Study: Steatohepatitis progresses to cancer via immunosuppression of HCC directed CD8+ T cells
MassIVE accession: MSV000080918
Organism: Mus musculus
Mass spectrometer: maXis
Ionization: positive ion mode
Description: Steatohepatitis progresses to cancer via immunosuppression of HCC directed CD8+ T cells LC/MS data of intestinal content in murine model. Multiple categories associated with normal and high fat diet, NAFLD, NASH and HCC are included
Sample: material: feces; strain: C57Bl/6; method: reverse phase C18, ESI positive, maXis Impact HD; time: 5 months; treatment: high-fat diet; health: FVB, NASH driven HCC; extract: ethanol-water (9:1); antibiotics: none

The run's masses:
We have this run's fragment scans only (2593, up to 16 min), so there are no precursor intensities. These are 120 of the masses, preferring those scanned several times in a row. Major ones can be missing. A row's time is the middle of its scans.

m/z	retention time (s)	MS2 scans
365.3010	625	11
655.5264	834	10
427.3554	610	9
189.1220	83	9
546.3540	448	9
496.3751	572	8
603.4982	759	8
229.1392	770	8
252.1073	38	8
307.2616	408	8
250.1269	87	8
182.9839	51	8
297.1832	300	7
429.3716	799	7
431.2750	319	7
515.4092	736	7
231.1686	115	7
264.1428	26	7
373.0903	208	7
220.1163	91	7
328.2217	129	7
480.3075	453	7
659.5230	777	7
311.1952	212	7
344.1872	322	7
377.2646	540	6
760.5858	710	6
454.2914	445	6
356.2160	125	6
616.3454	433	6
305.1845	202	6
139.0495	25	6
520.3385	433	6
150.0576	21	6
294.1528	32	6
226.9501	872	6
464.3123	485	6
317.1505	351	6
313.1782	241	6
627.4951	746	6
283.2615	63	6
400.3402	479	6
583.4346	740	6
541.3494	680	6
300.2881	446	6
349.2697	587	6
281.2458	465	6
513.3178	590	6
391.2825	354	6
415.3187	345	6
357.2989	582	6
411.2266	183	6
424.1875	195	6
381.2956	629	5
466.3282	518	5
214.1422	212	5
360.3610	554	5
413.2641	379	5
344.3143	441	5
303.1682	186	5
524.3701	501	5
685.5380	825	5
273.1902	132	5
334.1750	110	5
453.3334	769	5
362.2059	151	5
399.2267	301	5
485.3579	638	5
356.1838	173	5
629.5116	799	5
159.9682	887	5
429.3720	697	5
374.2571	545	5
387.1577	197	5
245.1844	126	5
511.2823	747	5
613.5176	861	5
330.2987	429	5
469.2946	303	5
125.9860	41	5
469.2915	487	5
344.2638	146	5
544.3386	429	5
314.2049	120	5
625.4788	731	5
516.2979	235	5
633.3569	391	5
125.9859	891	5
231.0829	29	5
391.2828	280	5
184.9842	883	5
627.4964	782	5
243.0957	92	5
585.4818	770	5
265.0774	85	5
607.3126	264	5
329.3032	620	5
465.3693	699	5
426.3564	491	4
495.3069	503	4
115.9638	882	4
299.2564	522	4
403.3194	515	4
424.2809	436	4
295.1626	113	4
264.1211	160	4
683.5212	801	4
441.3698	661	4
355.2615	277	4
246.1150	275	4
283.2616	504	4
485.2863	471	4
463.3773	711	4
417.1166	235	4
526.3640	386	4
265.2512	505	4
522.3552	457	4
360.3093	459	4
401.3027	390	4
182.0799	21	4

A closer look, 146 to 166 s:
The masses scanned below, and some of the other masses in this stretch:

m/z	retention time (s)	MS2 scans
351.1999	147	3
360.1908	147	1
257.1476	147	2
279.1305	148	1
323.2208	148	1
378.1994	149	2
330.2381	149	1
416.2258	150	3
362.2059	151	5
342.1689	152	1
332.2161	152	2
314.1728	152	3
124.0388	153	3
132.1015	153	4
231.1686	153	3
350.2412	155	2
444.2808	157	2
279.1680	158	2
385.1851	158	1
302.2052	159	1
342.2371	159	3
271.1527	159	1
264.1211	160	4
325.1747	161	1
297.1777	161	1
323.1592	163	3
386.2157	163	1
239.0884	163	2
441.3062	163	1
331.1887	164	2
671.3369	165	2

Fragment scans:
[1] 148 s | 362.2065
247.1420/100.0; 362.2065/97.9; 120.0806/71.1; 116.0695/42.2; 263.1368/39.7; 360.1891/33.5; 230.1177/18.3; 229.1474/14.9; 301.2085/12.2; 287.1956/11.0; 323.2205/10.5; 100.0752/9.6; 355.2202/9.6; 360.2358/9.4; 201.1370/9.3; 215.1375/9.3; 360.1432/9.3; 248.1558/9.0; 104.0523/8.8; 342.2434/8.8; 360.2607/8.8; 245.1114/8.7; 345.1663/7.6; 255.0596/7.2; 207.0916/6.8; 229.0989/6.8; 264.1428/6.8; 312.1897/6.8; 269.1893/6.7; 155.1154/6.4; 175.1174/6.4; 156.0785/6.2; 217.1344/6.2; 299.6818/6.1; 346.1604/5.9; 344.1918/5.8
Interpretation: Tentative composition C19H28N3O4+. (p = 0.59).
Peaks:
362.2065 C19H28N3O4+ (precursor)
344.1918 C19H26N3O3+
312.1897 C15H26N3O4+
263.1368 C14H19N2O3+
247.1420 C14H19N2O2+
230.1177 C14H16NO2+
229.0989 C18H13+
217.1344 C13H17N2O+
215.1375 C10H19N2O3+
201.1370 C13H17N2+
156.0785 C11H10N+
155.1154 C8H15N2O+
120.0806 C8H10N+
116.0695 C5H10NO2+
100.0752 C5H10NO+
Candidates for C19H27N3O4 [M+H]+, with the chance of each:
Val-Phe-Pro, CC(C)C(N)C(=O)NC(Cc1ccccc1)C(=O)N1CCCC1C(=O)O, p=0.21
Phe-Val-Pro, CC(C)C(NC(=O)C(N)Cc1ccccc1)C(=O)N1CCCC1C(=O)O, p=0.09
CCCC(N)C(=O)NC(Cc1ccccc1)C(=O)N1CCCC1C(=O)O (in silico), p=0.05
none of these, p=0.65

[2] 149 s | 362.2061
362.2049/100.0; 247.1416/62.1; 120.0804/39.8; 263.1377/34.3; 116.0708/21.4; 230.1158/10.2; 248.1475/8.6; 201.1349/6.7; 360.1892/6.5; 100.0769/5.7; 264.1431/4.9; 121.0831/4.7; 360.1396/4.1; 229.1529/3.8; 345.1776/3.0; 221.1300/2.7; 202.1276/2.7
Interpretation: Tentatively Val-Phe-Pro, CC(C)C(N)C(=O)NC(Cc1ccccc1)C(=O)N1CCCC1C(=O)O or a related isomer (C19H27N3O4, [M+H]+). (p = 0.51). Class: Carboxylic acids and derivatives.
Peaks:
362.2049 C19H28N3O4+ (precursor)
345.1776 C19H25N2O4+
263.1377 C14H19N2O3+
247.1416 C14H19N2O2+
230.1158 C14H16NO2+
229.1529 C11H21N2O3+
221.1300 C17H17+
120.0804 C8H10N+
116.0708 C5H10NO2+

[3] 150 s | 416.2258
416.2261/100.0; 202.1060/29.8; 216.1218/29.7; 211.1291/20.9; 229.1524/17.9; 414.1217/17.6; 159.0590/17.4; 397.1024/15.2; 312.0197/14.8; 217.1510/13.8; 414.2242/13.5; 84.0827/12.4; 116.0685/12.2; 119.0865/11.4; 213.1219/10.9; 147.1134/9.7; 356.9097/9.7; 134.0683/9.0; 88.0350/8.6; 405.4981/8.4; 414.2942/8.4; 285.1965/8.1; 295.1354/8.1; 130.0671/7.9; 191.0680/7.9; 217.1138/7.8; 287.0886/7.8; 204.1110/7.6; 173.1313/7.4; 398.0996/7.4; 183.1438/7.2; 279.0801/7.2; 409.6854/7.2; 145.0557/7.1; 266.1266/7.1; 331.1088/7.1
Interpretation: Tentative composition C20H34NO8+. This scan alone may not settle the call.

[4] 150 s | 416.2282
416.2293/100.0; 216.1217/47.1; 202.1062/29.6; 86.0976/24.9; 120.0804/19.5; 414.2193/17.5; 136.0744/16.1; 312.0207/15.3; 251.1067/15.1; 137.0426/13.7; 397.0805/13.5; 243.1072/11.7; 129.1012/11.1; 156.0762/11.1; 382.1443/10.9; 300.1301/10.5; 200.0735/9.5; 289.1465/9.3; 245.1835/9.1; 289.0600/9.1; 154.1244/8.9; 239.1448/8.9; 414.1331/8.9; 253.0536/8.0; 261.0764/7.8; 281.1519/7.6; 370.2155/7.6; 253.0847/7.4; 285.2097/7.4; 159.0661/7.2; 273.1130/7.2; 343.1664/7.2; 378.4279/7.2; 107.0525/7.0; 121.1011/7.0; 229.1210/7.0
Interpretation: C20H34NO8+; most likely C20H33NO8 as [M+H]+. No structure assigned. This scan alone may not settle the call. (p = 0.84).
Peaks:
416.2293 C20H34NO8+ (precursor)
281.1519 C19H21O2+
243.1072 C8H19O8+
239.1448 C10H23O6+
216.1217 C10H18NO4+
202.1062 C9H16NO4+
200.0735 C5H14NO7+
137.0426 C4H9O5+
136.0744 C8H10NO+
121.1011 C9H13+
120.0804 C8H10N+
86.0976 C5H12N+

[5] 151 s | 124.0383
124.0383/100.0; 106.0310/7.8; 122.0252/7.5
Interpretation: Ion formula C6H6NO2+; adduct and structure open. This scan alone may not settle the call.

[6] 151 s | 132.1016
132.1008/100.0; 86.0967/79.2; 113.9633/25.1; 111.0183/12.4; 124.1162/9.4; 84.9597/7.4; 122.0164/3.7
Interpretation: Tentatively Leucine, CC(C)CC(N)C(=O)O or a related isomer (C6H13NO2, [M+H]+). (p = 0.56). Class: Carboxylic acids and derivatives. This scan alone may not settle the call.
Peaks:
132.1008 C6H14NO2+ (precursor)
86.0967 C5H12N+

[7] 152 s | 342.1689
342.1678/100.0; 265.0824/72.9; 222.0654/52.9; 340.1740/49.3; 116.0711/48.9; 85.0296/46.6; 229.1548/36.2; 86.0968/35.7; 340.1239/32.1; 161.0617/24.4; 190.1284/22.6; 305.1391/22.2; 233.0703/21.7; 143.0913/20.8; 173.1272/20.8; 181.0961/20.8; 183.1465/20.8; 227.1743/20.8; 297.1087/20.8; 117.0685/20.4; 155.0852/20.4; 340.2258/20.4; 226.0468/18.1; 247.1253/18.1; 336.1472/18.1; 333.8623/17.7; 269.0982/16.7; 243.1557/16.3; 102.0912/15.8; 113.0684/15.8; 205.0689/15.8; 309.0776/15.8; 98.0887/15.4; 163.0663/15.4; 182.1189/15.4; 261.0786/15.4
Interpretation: Tentative composition C20H24NO4+.

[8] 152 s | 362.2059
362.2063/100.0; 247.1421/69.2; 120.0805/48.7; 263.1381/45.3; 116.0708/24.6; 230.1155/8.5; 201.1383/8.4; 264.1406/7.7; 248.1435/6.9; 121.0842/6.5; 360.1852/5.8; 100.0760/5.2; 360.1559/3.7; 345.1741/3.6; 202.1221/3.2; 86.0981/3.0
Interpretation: Tentatively Val-Phe-Pro, CC(C)C(N)C(=O)NC(Cc1ccccc1)C(=O)N1CCCC1C(=O)O or a related isomer (C19H27N3O4, [M+H]+). (p = 0.52).
Peaks:
362.2063 C19H28N3O4+ (precursor)
263.1381 C14H19N2O3+
247.1421 C14H19N2O2+
230.1155 C14H16NO2+
202.1221 C13H16NO+
201.1383 C13H17N2+
120.0805 C8H10N+
116.0708 C5H10NO2+
100.0760 C5H10NO+

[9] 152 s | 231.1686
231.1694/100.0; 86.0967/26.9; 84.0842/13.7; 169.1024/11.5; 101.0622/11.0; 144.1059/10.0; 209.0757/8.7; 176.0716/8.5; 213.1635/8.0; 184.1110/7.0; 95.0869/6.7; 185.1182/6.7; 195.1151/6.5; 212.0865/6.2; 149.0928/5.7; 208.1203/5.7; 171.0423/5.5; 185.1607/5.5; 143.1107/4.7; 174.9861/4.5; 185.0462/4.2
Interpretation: Ion formula C11H23N2O3+; adduct and structure open. This scan alone may not settle the call.

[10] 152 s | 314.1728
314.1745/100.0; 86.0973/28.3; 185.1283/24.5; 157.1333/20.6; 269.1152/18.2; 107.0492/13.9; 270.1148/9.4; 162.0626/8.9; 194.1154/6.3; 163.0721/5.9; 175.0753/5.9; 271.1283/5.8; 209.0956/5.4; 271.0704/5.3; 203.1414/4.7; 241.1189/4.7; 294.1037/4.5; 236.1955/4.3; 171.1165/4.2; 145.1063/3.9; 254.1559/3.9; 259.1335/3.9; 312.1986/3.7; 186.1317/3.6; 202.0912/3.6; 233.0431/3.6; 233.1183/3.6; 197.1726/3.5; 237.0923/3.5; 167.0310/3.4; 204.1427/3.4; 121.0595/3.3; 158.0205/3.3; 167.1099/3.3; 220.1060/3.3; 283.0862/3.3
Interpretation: Neutral losses: C2H7N to 269.1152, C5H7NO3 to 185.1283. Small ions: 86.0973 C5H12N+. Often a marker: 86.0973 (leucine or isoleucine immonium); isomers are possible. No confident formula. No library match.

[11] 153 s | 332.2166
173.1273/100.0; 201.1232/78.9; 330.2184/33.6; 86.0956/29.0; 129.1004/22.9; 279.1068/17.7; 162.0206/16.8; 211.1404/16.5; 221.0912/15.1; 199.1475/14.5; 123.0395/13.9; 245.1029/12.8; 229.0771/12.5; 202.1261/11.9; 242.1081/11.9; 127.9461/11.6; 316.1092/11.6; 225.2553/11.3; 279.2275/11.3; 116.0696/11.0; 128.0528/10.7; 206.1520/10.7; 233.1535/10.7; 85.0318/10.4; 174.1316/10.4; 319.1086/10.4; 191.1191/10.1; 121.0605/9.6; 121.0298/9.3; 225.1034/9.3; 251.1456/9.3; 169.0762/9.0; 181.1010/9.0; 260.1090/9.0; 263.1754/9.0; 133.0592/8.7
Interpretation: C15H30N3O5+; most likely C15H29N3O5 as [M+H]+. No structure assigned. This scan alone may not settle the call. (p = 0.92).
Peaks:
211.1404 C11H19N2O2+
206.1520 C13H20NO+
201.1232 C9H17N2O3+
181.1010 C14H13+
173.1273 C8H17N2O2+
169.0762 C11H9N2+
133.0592 C4H9N2O3+
129.1004 C6H13N2O+
123.0395 C2H7N2O4+
121.0605 C3H9N2O3+
116.0696 C5H10NO2+
86.0956 C5H12N+

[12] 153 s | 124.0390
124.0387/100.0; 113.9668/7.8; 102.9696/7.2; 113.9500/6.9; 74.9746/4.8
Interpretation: Tentative composition C6H6NO2+.

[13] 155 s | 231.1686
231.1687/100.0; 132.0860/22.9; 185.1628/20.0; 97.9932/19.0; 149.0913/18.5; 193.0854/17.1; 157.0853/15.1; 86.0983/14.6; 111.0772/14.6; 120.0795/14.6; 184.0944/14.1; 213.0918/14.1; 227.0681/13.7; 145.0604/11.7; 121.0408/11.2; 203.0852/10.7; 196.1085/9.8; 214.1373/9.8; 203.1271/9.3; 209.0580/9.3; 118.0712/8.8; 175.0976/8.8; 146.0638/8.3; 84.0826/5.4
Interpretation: Tentative composition C11H23N2O3+. This scan alone may not settle the call.

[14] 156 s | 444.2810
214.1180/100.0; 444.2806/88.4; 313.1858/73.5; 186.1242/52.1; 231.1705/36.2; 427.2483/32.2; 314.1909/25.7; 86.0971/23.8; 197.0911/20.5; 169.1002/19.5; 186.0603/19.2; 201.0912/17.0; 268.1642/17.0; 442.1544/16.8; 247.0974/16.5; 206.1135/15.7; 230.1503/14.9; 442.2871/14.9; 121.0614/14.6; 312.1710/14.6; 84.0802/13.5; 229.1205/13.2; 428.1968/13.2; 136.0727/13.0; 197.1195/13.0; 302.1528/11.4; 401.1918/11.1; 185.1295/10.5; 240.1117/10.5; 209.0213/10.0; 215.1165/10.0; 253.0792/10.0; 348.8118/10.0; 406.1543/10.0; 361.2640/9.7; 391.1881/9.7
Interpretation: C20H38N5O6+; most likely C20H37N5O6 as [M+H]+. No structure assigned. This scan alone may not settle the call. (p = 0.90).
Peaks:
444.2806 C20H38N5O6+ (precursor)
427.2483 C20H35N4O6+
361.2640 C18H37N2O5+
312.1710 C18H22N3O2+
268.1642 C13H22N3O3+
240.1117 C14H14N3O+
229.1205 C15H17O2+
215.1165 C13H15N2O+
214.1180 C9H16N3O3+
201.0912 C13H13O2+
197.0911 C9H13N2O3+
186.0603 C5H8N5O3+
185.1295 C14H17+
169.1002 C13H13+
121.0614 C3H9N2O3+
86.0971 C5H12N+
84.0802 C5H10N+

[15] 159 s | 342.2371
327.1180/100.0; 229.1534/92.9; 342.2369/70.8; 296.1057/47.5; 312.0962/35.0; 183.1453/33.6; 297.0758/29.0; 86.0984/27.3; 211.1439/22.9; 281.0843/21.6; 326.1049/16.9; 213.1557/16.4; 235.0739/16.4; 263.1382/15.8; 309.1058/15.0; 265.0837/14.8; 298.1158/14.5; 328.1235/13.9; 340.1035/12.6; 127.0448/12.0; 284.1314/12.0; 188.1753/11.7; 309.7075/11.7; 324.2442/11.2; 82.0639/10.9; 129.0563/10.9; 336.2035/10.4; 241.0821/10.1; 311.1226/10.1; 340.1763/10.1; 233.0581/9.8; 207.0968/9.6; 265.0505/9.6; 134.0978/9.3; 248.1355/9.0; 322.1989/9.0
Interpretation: Tentative composition C17H32N3O4+. This scan alone may not settle the call. Some main peaks are unassigned, so the spectrum may be mixed.

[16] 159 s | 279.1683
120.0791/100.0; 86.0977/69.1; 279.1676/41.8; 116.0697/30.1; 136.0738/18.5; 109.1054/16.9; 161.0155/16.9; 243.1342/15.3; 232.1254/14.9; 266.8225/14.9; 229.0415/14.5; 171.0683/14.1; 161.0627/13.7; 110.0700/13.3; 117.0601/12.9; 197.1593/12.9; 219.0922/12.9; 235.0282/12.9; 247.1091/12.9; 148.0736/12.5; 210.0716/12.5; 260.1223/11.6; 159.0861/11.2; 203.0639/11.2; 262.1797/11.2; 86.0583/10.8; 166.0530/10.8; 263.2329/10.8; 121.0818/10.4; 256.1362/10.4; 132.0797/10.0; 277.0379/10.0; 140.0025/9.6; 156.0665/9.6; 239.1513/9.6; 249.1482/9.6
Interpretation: Ion formula C15H23N2O3+; adduct and structure open. This scan alone may not settle the call.

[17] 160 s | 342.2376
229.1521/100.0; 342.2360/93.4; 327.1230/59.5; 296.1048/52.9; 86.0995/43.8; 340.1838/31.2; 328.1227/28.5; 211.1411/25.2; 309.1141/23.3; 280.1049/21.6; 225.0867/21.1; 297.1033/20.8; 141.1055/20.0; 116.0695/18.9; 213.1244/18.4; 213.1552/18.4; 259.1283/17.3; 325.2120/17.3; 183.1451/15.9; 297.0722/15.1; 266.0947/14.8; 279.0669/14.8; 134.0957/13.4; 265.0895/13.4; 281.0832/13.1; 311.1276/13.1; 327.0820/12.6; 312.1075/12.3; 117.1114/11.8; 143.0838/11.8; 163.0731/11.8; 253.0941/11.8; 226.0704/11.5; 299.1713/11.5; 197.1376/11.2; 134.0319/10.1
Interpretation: Ion formula C17H32N3O4+; adduct and structure open. This scan alone may not settle the call. Some main peaks are unassigned, so the spectrum may be mixed.

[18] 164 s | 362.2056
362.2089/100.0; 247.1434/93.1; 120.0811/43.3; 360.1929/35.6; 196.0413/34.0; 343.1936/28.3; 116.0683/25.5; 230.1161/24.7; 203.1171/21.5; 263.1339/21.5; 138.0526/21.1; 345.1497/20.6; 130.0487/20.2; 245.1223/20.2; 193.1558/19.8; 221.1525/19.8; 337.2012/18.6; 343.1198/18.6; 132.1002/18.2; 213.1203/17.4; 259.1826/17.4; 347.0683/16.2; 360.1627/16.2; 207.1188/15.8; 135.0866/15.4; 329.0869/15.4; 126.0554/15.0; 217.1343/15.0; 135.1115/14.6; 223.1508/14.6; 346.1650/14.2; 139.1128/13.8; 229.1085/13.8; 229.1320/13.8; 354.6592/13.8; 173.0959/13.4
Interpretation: C19H28N3O4+; most likely C19H27N3O4 as [M+H]+. No structure assigned. This scan alone may not settle the call. (p = 0.91).
Peaks:
362.2089 C19H28N3O4+ (precursor)
247.1434 C14H19N2O2+
230.1161 C14H16NO2+
229.1320 C14H17N2O+
221.1525 C14H21O2+
217.1343 C13H17N2O+
213.1203 C10H17N2O3+
203.1171 C12H15N2O+
173.0959 C12H13O+
138.0526 C7H8NO2+
135.1115 C5H15N2O2+
132.1002 C6H14NO2+
130.0487 C5H8NO3+
126.0554 C6H8NO2+
120.0811 C8H10N+
116.0683 C5H10NO2+

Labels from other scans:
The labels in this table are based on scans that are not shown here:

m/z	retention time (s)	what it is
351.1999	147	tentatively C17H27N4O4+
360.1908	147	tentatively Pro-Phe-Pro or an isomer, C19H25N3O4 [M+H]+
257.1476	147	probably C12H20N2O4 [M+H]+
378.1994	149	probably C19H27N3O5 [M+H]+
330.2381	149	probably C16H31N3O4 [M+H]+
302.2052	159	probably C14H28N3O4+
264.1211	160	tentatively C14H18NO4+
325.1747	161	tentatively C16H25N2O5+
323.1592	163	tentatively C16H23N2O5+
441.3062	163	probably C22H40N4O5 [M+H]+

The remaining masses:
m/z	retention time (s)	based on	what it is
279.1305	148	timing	probably [M+Na]+ of the molecule that gives 257.1476 (C12H20N2O4)
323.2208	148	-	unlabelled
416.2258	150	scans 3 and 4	probably C20H33NO8 [M+H]+
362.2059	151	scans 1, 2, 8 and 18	tentatively Val-Phe-Pro or an isomer, C19H27N3O4 [M+H]+
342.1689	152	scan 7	tentatively C20H24NO4+
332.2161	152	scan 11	probably C15H29N3O5 [M+H]+
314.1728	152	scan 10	unlabelled
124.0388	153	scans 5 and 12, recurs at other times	probably C6H6NO2+ (perhaps background, or a peak's tail)
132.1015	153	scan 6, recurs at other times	tentatively Leucine or an isomer, C6H13NO2 [M+H]+ (perhaps background, or a peak's tail)
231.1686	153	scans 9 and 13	probably C11H23N2O3+
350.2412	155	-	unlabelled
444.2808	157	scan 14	probably C20H37N5O6 [M+H]+
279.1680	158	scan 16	probably C15H23N2O3+
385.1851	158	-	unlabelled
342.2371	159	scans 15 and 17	tentatively C17H32N3O4+ (the spectrum may be mixed)
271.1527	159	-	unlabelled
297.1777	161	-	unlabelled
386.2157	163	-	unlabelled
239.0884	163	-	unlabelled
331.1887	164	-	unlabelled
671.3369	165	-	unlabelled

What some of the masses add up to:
- At 147 s, 2 masses probably come from one molecule, C12H20N2O4: 257.1476 [M+H]+ and 279.1305 [M+Na]+.